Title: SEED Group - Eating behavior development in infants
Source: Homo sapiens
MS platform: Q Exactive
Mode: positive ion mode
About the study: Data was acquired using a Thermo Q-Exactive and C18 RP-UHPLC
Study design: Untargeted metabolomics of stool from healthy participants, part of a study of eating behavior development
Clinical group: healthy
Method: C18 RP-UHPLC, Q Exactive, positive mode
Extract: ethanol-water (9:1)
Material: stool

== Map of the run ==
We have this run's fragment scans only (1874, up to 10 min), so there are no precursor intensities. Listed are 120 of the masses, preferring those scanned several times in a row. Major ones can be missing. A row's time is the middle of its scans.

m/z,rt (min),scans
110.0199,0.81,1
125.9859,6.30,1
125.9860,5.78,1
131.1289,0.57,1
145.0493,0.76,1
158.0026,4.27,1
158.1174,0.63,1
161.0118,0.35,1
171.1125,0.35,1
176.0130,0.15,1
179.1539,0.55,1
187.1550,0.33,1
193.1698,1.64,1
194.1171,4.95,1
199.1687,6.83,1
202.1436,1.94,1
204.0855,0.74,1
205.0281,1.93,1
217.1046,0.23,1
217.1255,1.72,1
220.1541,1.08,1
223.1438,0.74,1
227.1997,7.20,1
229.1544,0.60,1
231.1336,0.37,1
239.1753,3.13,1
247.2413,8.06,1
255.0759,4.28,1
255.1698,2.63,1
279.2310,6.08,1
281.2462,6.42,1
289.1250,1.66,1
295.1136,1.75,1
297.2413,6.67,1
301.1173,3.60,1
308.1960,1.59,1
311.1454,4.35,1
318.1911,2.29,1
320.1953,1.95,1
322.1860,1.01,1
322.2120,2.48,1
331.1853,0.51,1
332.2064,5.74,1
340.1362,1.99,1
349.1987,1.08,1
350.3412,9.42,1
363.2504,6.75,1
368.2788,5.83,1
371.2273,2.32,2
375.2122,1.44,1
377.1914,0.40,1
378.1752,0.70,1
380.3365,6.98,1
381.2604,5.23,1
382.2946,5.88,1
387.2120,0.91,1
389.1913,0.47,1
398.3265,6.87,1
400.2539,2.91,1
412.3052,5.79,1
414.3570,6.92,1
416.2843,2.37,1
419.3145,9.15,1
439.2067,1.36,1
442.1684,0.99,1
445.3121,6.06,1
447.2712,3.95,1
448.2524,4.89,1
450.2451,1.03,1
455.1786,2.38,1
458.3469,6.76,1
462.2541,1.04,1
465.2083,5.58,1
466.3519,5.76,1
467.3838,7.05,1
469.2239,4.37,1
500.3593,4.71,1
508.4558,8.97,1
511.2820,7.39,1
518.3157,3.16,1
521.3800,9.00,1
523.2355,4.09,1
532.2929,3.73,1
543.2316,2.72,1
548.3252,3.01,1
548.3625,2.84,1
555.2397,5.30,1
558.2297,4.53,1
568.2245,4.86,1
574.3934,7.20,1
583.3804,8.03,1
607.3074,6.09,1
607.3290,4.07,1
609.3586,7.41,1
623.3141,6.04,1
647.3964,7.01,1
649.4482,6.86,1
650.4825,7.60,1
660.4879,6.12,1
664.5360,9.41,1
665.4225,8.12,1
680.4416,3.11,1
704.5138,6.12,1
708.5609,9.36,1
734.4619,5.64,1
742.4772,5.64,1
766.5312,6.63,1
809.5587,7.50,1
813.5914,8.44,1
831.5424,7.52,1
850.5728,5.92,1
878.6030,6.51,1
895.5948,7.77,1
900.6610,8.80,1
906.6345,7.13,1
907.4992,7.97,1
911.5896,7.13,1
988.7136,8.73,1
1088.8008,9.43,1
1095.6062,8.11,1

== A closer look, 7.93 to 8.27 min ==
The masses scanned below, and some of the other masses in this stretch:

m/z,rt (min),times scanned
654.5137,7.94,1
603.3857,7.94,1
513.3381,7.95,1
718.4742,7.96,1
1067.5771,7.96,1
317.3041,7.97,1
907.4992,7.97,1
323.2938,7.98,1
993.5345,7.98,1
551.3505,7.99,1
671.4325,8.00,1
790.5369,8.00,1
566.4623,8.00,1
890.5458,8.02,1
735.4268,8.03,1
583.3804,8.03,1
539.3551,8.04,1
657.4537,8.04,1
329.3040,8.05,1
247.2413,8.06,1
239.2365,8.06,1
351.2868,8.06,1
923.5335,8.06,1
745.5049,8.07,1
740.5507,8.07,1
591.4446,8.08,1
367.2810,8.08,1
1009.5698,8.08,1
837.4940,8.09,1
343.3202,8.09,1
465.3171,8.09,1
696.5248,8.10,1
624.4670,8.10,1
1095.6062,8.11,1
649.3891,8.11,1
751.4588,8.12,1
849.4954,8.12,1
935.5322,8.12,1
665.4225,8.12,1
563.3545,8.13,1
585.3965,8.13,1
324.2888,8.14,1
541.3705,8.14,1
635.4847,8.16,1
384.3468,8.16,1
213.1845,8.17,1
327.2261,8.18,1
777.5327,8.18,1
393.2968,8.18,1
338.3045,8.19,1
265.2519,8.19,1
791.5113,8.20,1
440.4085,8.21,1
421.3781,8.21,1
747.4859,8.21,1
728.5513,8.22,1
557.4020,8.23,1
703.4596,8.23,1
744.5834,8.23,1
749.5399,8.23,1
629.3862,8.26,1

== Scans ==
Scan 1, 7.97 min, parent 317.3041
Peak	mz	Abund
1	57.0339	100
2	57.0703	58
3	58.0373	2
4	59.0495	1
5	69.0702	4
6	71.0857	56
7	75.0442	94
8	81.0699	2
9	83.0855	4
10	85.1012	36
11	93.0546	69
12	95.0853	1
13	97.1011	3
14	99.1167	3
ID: Level 3: C19H40O3 | [M+H]+ | MG O-16:0 or isomer.
Fragment ions: m/z 97.1011 C7H13+ | m/z 93.0546 C3H9O3+ | m/z 85.1012 C6H13+ | m/z 75.0442 C3H7O2+ | m/z 71.0857 C5H11+ | m/z 69.0702 C5H9+ | m/z 57.0703 C4H9+ | m/z 57.0339 C3H5O+

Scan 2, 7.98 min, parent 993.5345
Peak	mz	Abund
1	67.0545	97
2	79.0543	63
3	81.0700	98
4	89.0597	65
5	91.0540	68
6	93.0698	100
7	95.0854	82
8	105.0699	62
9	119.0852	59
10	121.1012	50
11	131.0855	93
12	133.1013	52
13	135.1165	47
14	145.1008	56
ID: Formula only (level 4): C52H80O18, [M+H]+.
Fragment ions: m/z 145.1008 C11H13+ | m/z 135.1165 C10H15+ | m/z 131.0855 C10H11+ | m/z 121.1012 C9H13+ | m/z 119.0852 C9H11+ | m/z 105.0699 C8H9+ | m/z 95.0854 C7H11+ | m/z 93.0698 C7H9+ | m/z 91.0540 C7H7+ | m/z 89.0597 C4H9O2+ | m/z 81.0700 C6H9+ | m/z 79.0543 C6H7+ | m/z 67.0545 C5H7+

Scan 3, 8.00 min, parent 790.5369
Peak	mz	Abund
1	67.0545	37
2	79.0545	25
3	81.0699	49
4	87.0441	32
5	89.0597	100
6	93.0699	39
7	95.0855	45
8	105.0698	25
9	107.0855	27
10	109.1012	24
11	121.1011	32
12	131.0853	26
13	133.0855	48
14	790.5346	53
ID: Tentative composition C45H77NO8P+.
Fragment ions: m/z 790.5346 C45H77NO8P+ precursor | m/z 131.0853 C10H11+ | m/z 121.1011 C9H13+ | m/z 109.1012 C8H13+ | m/z 107.0855 C8H11+ | m/z 105.0698 C8H9+ | m/z 95.0855 C7H11+ | m/z 93.0699 C7H9+ | m/z 87.0441 C4H7O2+ | m/z 81.0699 C6H9+ | m/z 79.0545 C6H7+ | m/z 67.0545 C5H7+

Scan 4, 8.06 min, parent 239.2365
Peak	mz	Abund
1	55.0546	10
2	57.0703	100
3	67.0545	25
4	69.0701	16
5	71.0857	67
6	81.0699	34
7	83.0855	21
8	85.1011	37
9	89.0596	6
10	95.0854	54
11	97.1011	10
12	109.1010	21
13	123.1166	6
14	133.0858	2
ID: The ion is C16H31O+. Likely class: Fatty Acyls.
Fragment ions: m/z 123.1166 C9H15+ loss of C7H16O | m/z 109.1010 C8H13+ loss of C8H18O | m/z 97.1011 C7H13+ loss of C9H18O | m/z 95.0854 C7H11+ loss of C9H20O | m/z 85.1011 C6H13+ loss of C10H18O | m/z 83.0855 C6H11+ loss of C10H20O | m/z 81.0699 C6H9+ loss of C10H22O | m/z 71.0857 C5H11+ loss of C11H20O | m/z 69.0701 C5H9+ loss of C11H22O | m/z 67.0545 C5H7+ loss of C11H24O | m/z 57.0703 C4H9+ loss of C12H22O | m/z 55.0546 C4H7+ loss of C12H24O

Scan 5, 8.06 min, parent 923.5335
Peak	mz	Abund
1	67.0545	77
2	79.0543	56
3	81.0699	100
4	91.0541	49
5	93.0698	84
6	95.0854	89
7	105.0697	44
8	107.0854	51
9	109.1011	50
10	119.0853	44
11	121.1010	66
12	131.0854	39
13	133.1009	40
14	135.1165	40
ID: Small ions: 135.1165 C10H15+, 131.0854 C10H11+, 121.1010 C9H13+, 119.0853 C9H11+, 109.1011 C8H13+, 107.0854 C8H11+, 105.0697 C8H9+, 95.0854 C7H11+, 93.0698 C7H9+, 91.0541 C7H7+, 81.0699 C6H9+, 79.0543 C6H7+, 67.0545 C5H7+. Formula: undetermined. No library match.

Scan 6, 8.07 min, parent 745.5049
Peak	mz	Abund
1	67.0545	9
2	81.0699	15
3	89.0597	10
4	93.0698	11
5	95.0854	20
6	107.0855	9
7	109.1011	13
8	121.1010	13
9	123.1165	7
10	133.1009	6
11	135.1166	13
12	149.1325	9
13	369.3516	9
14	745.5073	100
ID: Ion C38H74NaO12+, likely [M+Na]+ of C38H74O12; structure open. Another ion of the same compound would help confirm this.
Fragment ions: m/z 745.5073 C38H74NaO12+ precursor | m/z 369.3516 C27H45+ | m/z 149.1325 C11H17+ | m/z 135.1166 C10H15+ | m/z 123.1165 C9H15+ | m/z 121.1010 C9H13+ | m/z 109.1011 C8H13+ | m/z 107.0855 C8H11+ | m/z 95.0854 C7H11+ | m/z 93.0698 C7H9+ | m/z 89.0597 C4H9O2+ | m/z 81.0699 C6H9+ | m/z 67.0545 C5H7+

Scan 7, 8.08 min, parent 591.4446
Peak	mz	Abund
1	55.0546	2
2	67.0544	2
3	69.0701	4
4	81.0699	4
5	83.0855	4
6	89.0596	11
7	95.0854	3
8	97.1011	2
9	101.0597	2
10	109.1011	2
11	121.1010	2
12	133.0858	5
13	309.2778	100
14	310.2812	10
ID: Tentative composition C32H63O9+.
Fragment ions: m/z 309.2778 C20H37O2+ | m/z 69.0701 C5H9+

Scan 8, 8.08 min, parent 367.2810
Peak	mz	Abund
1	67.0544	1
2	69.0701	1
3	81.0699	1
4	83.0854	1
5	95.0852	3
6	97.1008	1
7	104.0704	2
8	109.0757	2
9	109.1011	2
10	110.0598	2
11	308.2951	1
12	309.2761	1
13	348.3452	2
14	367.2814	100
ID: Tentative composition C22H39O4+. This scan alone may not settle the call.
Fragment ions: m/z 367.2814 C22H39O4+ precursor | m/z 109.1011 C8H13+ | m/z 97.1008 C7H13+ | m/z 95.0852 C7H11+ | m/z 83.0854 C6H11+ | m/z 81.0699 C6H9+ | m/z 69.0701 C5H9+ | m/z 67.0544 C5H7+

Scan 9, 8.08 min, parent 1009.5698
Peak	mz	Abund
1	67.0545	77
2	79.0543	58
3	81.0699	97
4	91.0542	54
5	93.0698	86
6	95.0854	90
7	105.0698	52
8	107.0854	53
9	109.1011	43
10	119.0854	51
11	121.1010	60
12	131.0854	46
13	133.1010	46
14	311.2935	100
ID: Small ions: 131.0854 C10H11+, 121.1010 C9H13+, 119.0854 C9H11+, 109.1011 C8H13+, 107.0854 C8H11+, 105.0698 C8H9+, 95.0854 C7H11+, 93.0698 C7H9+, 91.0542 C7H7+, 81.0699 C6H9+, 79.0543 C6H7+, 67.0545 C5H7+. Formula: undetermined. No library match.

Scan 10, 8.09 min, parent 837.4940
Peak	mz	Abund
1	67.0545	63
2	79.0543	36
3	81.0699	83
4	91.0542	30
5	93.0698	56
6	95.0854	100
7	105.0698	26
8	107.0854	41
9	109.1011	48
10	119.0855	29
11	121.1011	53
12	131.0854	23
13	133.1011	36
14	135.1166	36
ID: Small ions: 135.1166 C10H15+, 131.0854 C10H11+, 121.1011 C9H13+, 119.0855 C9H11+, 109.1011 C8H13+, 107.0854 C8H11+, 105.0698 C8H9+, 95.0854 C7H11+, 93.0698 C7H9+, 91.0542 C7H7+, 81.0699 C6H9+, 79.0543 C6H7+, 67.0545 C5H7+. Formula: undetermined. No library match.

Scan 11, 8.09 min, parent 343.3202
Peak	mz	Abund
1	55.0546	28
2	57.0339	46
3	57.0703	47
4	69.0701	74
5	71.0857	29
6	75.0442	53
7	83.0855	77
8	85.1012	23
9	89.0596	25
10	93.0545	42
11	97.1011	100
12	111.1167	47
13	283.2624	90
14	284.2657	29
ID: Probably MG O-18:1, C21H42O3, as [M+H]+.
Fragment ions: m/z 283.2624 C18H35O2+ loss of C3H8O | m/z 111.1167 C8H15+ | m/z 97.1011 C7H13+ | m/z 93.0545 C3H9O3+ | m/z 85.1012 C6H13+ | m/z 83.0855 C6H11+ | m/z 75.0442 C3H7O2+ | m/z 71.0857 C5H11+ | m/z 69.0701 C5H9+ | m/z 57.0703 C4H9+ | m/z 57.0339 C3H5O+ | m/z 55.0546 C4H7+

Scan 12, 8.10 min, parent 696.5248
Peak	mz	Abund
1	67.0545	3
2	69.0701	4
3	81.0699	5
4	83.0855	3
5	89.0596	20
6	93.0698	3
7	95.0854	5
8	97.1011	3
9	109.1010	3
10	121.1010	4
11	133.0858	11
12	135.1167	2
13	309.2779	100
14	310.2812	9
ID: [M+NH4]+ of C36H70O11; a weak lead is CCCCCCCCC=CCCCCCCCC(=O)OCCOCCOCCOCCOCCOCCOCCOCCOCCO or something close to it.
Fragment ions: m/z 309.2779 C20H37O2+ | m/z 95.0854 C7H11+ | m/z 89.0596 C4H9O2+ | m/z 81.0699 C6H9+ | m/z 69.0701 C5H9+

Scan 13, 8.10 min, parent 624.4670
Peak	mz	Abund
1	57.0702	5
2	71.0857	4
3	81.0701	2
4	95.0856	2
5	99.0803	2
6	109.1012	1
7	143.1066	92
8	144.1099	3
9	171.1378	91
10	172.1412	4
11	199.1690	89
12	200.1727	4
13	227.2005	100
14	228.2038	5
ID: [M+NH4]+ of C32H62O10; a weak lead is CCCCCCCCCCCC(=O)OCCOCCOCCOCCOCCOCCOCCOC(=O)CCCCC or something close to it.
Fragment ions: m/z 227.2005 C14H27O2+ | m/z 199.1690 C12H23O2+ | m/z 171.1378 C10H19O2+ | m/z 143.1066 C8H15O2+ | m/z 71.0857 C5H11+ | m/z 57.0702 C4H9+

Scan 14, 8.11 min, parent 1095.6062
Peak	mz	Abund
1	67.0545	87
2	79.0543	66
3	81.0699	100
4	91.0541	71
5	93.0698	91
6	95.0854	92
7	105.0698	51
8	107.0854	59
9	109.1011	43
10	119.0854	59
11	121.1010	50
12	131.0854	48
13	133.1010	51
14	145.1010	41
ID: Small ions: 145.1010 C11H13+, 131.0854 C10H11+, 121.1010 C9H13+, 119.0854 C9H11+, 109.1011 C8H13+, 107.0854 C8H11+, 105.0698 C8H9+, 95.0854 C7H11+, 93.0698 C7H9+, 91.0541 C7H7+, 81.0699 C6H9+, 79.0543 C6H7+, 67.0545 C5H7+. Formula: undetermined. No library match.

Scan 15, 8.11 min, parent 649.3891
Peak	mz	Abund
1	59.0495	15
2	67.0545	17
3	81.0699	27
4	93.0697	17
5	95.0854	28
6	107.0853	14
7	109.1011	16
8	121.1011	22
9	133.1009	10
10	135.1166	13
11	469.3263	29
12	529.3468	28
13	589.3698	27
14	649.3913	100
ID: Mass differences fit C2H4O2 to 589.3698, C6H12O6 to 469.3263. Small ions: 135.1166 C10H15+, 121.1011 C9H13+, 109.1011 C8H13+, 107.0853 C8H11+, 95.0854 C7H11+, 93.0697 C7H9+, 81.0699 C6H9+, 67.0545 C5H7+, 59.0495 C3H7O+. Ranked ion formulas (unconfirmed): C34H58NaO10+ 0.13. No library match.

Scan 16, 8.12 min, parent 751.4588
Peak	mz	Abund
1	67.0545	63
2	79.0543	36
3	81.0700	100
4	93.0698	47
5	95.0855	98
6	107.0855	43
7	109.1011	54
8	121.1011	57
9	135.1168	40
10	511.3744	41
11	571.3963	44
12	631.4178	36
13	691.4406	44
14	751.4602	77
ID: Mass differences fit C2H4O2 to 691.4406, C6H12O6 to 571.3963. Small ions: 135.1168 C10H15+, 121.1011 C9H13+, 109.1011 C8H13+, 107.0855 C8H11+, 95.0855 C7H11+, 93.0698 C7H9+, 81.0700 C6H9+, 79.0543 C6H7+, 67.0545 C5H7+. Ranked ion formulas (unconfirmed): C41H67O12+ 0.40. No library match.

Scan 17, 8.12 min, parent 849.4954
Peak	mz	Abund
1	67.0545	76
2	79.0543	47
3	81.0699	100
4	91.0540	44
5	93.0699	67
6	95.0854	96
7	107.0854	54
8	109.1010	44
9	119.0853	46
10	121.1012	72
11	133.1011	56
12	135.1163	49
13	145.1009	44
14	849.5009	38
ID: Small ions: 145.1009 C11H13+, 135.1163 C10H15+, 121.1012 C9H13+, 119.0853 C9H11+, 109.1010 C8H13+, 107.0854 C8H11+, 95.0854 C7H11+, 93.0699 C7H9+, 91.0540 C7H7+, 81.0699 C6H9+, 79.0543 C6H7+, 67.0545 C5H7+. Formula: undetermined. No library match.

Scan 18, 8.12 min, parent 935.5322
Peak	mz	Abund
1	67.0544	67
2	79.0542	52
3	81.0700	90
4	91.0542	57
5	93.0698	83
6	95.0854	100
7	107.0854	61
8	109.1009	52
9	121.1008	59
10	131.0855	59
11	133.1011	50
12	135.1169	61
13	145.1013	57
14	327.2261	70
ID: Small ions: 145.1013 C11H13+, 135.1169 C10H15+, 131.0855 C10H11+, 121.1008 C9H13+, 109.1009 C8H13+, 107.0854 C8H11+, 95.0854 C7H11+, 93.0698 C7H9+, 91.0542 C7H7+, 81.0700 C6H9+, 79.0542 C6H7+, 67.0544 C5H7+. Formula: undetermined. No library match.

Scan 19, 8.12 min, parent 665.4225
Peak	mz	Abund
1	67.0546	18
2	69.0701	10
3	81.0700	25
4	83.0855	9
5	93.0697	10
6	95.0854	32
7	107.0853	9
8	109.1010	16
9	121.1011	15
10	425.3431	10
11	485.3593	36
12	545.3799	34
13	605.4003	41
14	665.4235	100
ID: Tentative composition C35H62NaO10+.
Fragment ions: m/z 665.4235 C35H62NaO10+ precursor | m/z 605.4003 C33H58NaO8+ loss of C2H4O2 | m/z 485.3593 C29H50NaO4+ loss of C6H12O6 | m/z 121.1011 C9H13+ | m/z 109.1010 C8H13+ | m/z 107.0853 C8H11+ | m/z 95.0854 C7H11+ | m/z 93.0697 C7H9+ | m/z 83.0855 C6H11+ | m/z 81.0700 C6H9+ | m/z 69.0701 C5H9+ | m/z 67.0546 C5H7+

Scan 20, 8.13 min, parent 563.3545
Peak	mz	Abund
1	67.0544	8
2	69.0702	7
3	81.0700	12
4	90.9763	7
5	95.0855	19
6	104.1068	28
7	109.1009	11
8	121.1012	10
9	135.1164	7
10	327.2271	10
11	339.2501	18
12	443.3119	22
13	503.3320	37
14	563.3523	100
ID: Tentative composition C30H52NaO8+.
Fragment ions: m/z 563.3523 C30H52NaO8+ precursor | m/z 503.3320 C28H48NaO6+ loss of C2H4O2 | m/z 443.3119 C26H44NaO4+ loss of C4H8O4 | m/z 339.2501 C18H36NaO4+ | m/z 327.2271 C20H32NaO2+ | m/z 135.1164 C10H15+ | m/z 121.1012 C9H13+ | m/z 109.1009 C8H13+ | m/z 95.0855 C7H11+ | m/z 81.0700 C6H9+ | m/z 69.0702 C5H9+ | m/z 67.0544 C5H7+

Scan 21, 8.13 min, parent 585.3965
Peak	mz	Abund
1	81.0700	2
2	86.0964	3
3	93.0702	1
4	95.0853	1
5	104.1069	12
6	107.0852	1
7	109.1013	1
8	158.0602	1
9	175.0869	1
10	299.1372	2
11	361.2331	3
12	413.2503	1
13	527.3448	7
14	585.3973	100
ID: Small ions: 109.1013 C8H13+, 107.0852 C8H11+, 104.1069 C5H14NO+, 95.0853 C7H11+, 86.0964 C5H12N+, 81.0700 C6H9+. Formula: undetermined. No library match.

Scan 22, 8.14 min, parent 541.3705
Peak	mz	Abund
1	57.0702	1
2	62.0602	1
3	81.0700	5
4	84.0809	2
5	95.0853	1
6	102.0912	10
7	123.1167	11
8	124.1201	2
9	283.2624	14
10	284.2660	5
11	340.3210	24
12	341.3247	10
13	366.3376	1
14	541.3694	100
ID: Tentative composition C30H53O8+. Another ion of the same compound would help confirm this.

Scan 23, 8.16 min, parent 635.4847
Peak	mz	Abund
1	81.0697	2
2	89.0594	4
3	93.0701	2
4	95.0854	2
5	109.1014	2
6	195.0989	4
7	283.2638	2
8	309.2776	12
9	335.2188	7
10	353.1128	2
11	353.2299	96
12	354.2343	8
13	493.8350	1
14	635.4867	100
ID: Ion C36H68NaO7+, likely [M+Na]+ of C36H68O7; structure open.
Fragment ions: m/z 635.4867 C36H68NaO7+ precursor | m/z 335.2188 C18H32NaO4+ | m/z 195.0989 C9H16NaO3+

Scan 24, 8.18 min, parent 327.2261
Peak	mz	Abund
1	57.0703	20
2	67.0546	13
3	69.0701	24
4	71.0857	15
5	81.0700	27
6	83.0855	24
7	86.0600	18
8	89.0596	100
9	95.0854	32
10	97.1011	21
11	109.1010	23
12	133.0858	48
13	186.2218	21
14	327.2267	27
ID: Tentative composition C17H31N2O4+.
Fragment ions: m/z 327.2267 C17H31N2O4+ precursor | m/z 186.2218 C12H28N+ loss of C5H3NO4 | m/z 109.1010 C8H13+ | m/z 97.1011 C7H13+ | m/z 95.0854 C7H11+ | m/z 86.0600 C4H8NO+ | m/z 83.0855 C6H11+ | m/z 81.0700 C6H9+ | m/z 71.0857 C5H11+ | m/z 69.0701 C5H9+ | m/z 67.0546 C5H7+ | m/z 57.0703 C4H9+

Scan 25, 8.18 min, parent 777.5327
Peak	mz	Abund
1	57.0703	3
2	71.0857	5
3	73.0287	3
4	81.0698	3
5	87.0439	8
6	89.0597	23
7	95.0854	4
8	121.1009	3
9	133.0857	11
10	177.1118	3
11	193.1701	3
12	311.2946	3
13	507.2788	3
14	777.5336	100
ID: Ion C39H78NaO13+, likely [M+Na]+ of C39H78O13; structure open. Another ion of the same compound would help confirm this.
Fragment ions: m/z 777.5336 C39H78NaO13+ precursor | m/z 507.2788 C22H44NaO11+ | m/z 311.2946 C20H39O2+ | m/z 177.1118 C8H17O4+ | m/z 121.1009 C9H13+ | m/z 95.0854 C7H11+ | m/z 89.0597 C4H9O2+ | m/z 87.0439 C4H7O2+ | m/z 81.0698 C6H9+ | m/z 73.0287 C3H5O2+ | m/z 71.0857 C5H11+ | m/z 57.0703 C4H9+

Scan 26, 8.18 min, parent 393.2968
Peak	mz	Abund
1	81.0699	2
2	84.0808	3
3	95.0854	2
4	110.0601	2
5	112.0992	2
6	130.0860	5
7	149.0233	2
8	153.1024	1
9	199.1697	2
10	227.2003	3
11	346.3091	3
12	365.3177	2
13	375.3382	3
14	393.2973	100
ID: Small ions: 153.1024 C8H13N2O+, 110.0601 C6H8NO+, 95.0854 C7H11+, 84.0808 C5H10N+, 81.0699 C6H9+. Formula: undetermined. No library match.

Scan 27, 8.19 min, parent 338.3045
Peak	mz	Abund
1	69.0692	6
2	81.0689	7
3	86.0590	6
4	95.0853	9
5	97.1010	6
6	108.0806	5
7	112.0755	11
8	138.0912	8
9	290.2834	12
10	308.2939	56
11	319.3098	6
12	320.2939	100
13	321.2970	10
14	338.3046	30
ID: The ion is C21H40NO2+.
Fragment ions: m/z 338.3046 C21H40NO2+ precursor | m/z 320.2939 C21H38NO+ loss of H2O | m/z 308.2939 C20H38NO+ loss of CH2O | m/z 290.2834 C20H36N+ loss of CH4O2 | m/z 138.0912 C8H12NO+ | m/z 112.0755 C6H10NO+ | m/z 108.0806 C7H10N+ | m/z 97.1010 C7H13+ | m/z 95.0853 C7H11+ | m/z 86.0590 C4H8NO+ | m/z 81.0689 C6H9+ | m/z 69.0692 C5H9+

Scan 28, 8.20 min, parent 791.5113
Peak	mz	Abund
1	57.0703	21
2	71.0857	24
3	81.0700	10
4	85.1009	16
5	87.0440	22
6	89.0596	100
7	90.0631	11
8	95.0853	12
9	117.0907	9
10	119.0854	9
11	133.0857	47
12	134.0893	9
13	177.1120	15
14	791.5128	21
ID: Small ions: 119.0854 C9H11+, 95.0853 C7H11+, 89.0596 C4H9O2+, 87.0440 C4H7O2+, 85.1009 C6H13+, 81.0700 C6H9+, 71.0857 C5H11+, 57.0703 C4H9+. Formula: undetermined. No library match.

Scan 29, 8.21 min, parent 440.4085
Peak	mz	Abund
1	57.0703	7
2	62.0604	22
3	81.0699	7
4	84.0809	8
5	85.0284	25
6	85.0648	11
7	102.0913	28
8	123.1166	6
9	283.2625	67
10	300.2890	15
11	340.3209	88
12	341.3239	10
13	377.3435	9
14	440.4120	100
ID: Ion C27H54NO3+, likely [M+H]+ of C27H53NO3; structure open.
Possible structures for C27H53NO3 [M+H]+ (probability): CCCCCCCCCCCCCCCC(=O)OCCN1C(C)(C)CC(O)CC1(C)C (in silico) 0.20 | other 0.80
Fragment ions: m/z 440.4120 C27H54NO3+ precursor | m/z 340.3209 C21H42NO2+ loss of C6H12O | m/z 300.2890 C18H38NO2+ loss of C9H16O | m/z 283.2625 C18H35O2+ loss of C9H19NO | m/z 123.1166 C9H15+ | m/z 102.0913 C5H12NO+ | m/z 85.0648 C5H9O+ | m/z 85.0284 C4H5O2+ | m/z 84.0809 C5H10N+ | m/z 81.0699 C6H9+ | m/z 62.0604 C2H8NO+ | m/z 57.0703 C4H9+

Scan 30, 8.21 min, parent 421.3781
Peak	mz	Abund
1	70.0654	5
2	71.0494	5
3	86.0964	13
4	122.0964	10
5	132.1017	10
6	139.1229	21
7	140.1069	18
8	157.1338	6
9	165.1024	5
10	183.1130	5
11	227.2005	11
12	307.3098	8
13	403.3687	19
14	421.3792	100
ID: Level 4: C26H49N2O2+.
Fragment ions: m/z 421.3792 C26H49N2O2+ precursor | m/z 403.3687 C26H47N2O+ loss of H2O | m/z 307.3098 C20H39N2+ loss of C6H10O2 | m/z 227.2005 C14H27O2+ loss of C12H22N2 | m/z 183.1130 C9H15N2O2+ | m/z 165.1024 C9H13N2O+ | m/z 157.1338 C8H17N2O+ | m/z 140.1069 C8H14NO+ | m/z 139.1229 C8H15N2+ | m/z 132.1017 C6H14NO2+ | m/z 122.0964 C8H12N+ | m/z 86.0964 C5H12N+ | m/z 71.0494 C4H7O+ | m/z 70.0654 C4H8N+

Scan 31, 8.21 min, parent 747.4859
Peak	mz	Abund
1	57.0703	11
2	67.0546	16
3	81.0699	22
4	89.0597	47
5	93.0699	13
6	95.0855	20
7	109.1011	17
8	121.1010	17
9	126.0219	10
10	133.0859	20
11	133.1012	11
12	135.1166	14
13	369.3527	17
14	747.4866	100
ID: Small ions: 135.1166 C10H15+, 121.1010 C9H13+, 109.1011 C8H13+, 95.0855 C7H11+, 93.0699 C7H9+, 89.0597 C4H9O2+, 81.0699 C6H9+, 67.0546 C5H7+, 57.0703 C4H9+. Ranked ion formulas (unconfirmed): C39H71O13+ 0.36. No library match.

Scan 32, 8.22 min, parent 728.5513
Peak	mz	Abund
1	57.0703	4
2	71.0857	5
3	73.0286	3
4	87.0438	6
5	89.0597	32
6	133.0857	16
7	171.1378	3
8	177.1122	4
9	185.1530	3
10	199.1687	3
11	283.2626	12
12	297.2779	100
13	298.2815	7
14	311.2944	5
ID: Ion C37H78NO12+, likely [M+NH4]+ of C37H74O12; structure open.
Possible structures for C37H74O12 [M+NH4]+ (probability): CCCCCCCCCCCCCCCCC(=O)OCCOCCOCCOCCOCCOCCOCCOCCOCCOCCO (in silico) 0.19 | other 0.81
Fragment ions: m/z 311.2944 C20H39O2+ | m/z 297.2779 C19H37O2+ | m/z 283.2626 C18H35O2+ | m/z 177.1122 C8H17O4+ | m/z 89.0597 C4H9O2+ | m/z 87.0438 C4H7O2+ | m/z 71.0857 C5H11+ | m/z 57.0703 C4H9+

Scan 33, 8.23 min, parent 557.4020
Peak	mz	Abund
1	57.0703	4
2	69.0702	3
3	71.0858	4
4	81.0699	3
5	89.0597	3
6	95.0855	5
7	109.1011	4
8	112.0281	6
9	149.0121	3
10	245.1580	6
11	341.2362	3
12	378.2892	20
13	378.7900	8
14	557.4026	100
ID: Small ions: 109.1011 C8H13+, 95.0855 C7H11+, 89.0597 C4H9O2+, 81.0699 C6H9+, 71.0858 C5H11+, 69.0702 C5H9+, 57.0703 C4H9+. Formula: undetermined. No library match.

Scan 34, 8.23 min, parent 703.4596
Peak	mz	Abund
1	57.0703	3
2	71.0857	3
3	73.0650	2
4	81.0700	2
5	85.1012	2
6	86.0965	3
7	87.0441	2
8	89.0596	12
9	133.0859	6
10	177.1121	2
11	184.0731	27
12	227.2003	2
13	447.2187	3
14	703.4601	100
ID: Small ions: 89.0596 C4H9O2+, 87.0441 C4H7O2+, 86.0965 C5H12N+, 85.1012 C6H13+, 81.0700 C6H9+, 73.0650 C4H9O+, 71.0857 C5H11+, 57.0703 C4H9+. Formula: undetermined. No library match.

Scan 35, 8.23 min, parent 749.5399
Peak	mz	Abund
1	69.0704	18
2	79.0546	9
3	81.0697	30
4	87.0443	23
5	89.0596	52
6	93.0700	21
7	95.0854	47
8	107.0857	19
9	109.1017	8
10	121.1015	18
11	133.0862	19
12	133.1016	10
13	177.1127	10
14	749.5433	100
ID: Small ions: 121.1015 C9H13+, 109.1017 C8H13+, 107.0857 C8H11+, 95.0854 C7H11+, 93.0700 C7H9+, 89.0596 C4H9O2+, 87.0443 C4H7O2+, 81.0697 C6H9+, 79.0546 C6H7+, 69.0704 C5H9+. Ranked ion formulas (unconfirmed): C40H77O12+ 0.42. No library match.

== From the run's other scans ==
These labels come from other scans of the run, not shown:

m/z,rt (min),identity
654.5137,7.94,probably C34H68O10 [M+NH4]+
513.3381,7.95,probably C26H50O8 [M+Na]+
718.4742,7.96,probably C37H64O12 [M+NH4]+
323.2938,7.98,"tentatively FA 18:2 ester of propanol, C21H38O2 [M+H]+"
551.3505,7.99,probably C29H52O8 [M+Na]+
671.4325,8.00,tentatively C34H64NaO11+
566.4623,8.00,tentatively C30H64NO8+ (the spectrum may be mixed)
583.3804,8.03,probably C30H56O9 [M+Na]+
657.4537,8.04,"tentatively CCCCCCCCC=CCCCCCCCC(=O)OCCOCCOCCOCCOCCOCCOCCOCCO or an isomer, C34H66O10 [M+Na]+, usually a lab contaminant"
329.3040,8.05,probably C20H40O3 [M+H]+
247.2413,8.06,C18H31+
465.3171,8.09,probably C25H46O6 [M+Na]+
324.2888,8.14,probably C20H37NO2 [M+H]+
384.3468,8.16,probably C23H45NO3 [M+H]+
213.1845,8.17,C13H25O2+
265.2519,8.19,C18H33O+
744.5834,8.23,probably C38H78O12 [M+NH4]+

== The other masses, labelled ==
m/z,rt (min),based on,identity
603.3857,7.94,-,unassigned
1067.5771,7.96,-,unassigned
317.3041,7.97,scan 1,"tentatively MG O-16:0 or an isomer, C19H40O3 [M+H]+"
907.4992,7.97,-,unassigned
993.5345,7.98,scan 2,probably C52H80O18 [M+H]+
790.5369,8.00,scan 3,tentatively C45H77NO8P+
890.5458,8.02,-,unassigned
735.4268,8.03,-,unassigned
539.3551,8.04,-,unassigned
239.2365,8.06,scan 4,C16H31O+
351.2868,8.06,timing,probably [M+Na]+ of the molecule that gives 329.3040 (C20H40O3)
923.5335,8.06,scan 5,unassigned
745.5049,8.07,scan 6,probably C38H74O12 [M+Na]+
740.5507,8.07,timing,probably [M+NH4]+ of the molecule that gives 745.5049 (C38H74O12)
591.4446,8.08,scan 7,tentatively C32H63O9+
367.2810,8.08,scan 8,tentatively C22H39O4+
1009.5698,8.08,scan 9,unassigned
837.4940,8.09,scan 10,unassigned
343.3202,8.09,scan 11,"likely MG O-18:1, C21H42O3 [M+H]+"
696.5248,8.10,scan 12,"tentatively CCCCCCCCC=CCCCCCCCC(=O)OCCOCCOCCOCCOCCOCCOCCOCCOCCO or an isomer, C36H70O11 [M+NH4]+, usually a lab contaminant"
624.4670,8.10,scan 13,"tentatively CCCCCCCCCCCC(=O)OCCOCCOCCOCCOCCOCCOCCOC(=O)CCCCC or an isomer, C32H62O10 [M+NH4]+, usually a lab contaminant"
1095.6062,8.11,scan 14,unassigned
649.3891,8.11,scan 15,unassigned
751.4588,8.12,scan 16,unassigned
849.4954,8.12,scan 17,unassigned
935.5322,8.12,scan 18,unassigned
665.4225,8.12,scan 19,tentatively C35H62NaO10+
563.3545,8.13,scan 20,tentatively C30H52NaO8+
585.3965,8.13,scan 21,unassigned
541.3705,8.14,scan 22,tentatively C30H53O8+
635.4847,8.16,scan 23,probably C36H68O7 [M+Na]+
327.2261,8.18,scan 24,tentatively C17H31N2O4+
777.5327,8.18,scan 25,probably C39H78O13 [M+Na]+
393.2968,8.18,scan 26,unassigned
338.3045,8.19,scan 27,C21H40NO2+
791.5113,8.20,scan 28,unassigned
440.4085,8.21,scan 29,probably C27H53NO3 [M+H]+
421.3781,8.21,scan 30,C26H49N2O2+
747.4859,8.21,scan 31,unassigned
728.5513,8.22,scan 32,probably C37H74O12 [M+NH4]+
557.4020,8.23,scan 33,unassigned
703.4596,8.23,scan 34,unassigned
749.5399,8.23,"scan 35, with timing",probably [M+Na]+ of the molecule that gives 744.5834 (C38H78O12)
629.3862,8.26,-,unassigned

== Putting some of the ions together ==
- At 8.05 min, 2 masses probably come from one molecule, C20H40O3: 329.3040 [M+H]+ and 351.2868 [M+Na]+.
- At 8.07 min, 2 masses probably come from one molecule, C38H74O12: 745.5049 [M+Na]+ and 740.5507 [M+NH4]+.
- At 8.23 min, 2 masses probably come from one molecule, C38H78O12: 744.5834 [M+NH4]+ and 749.5399 [M+Na]+.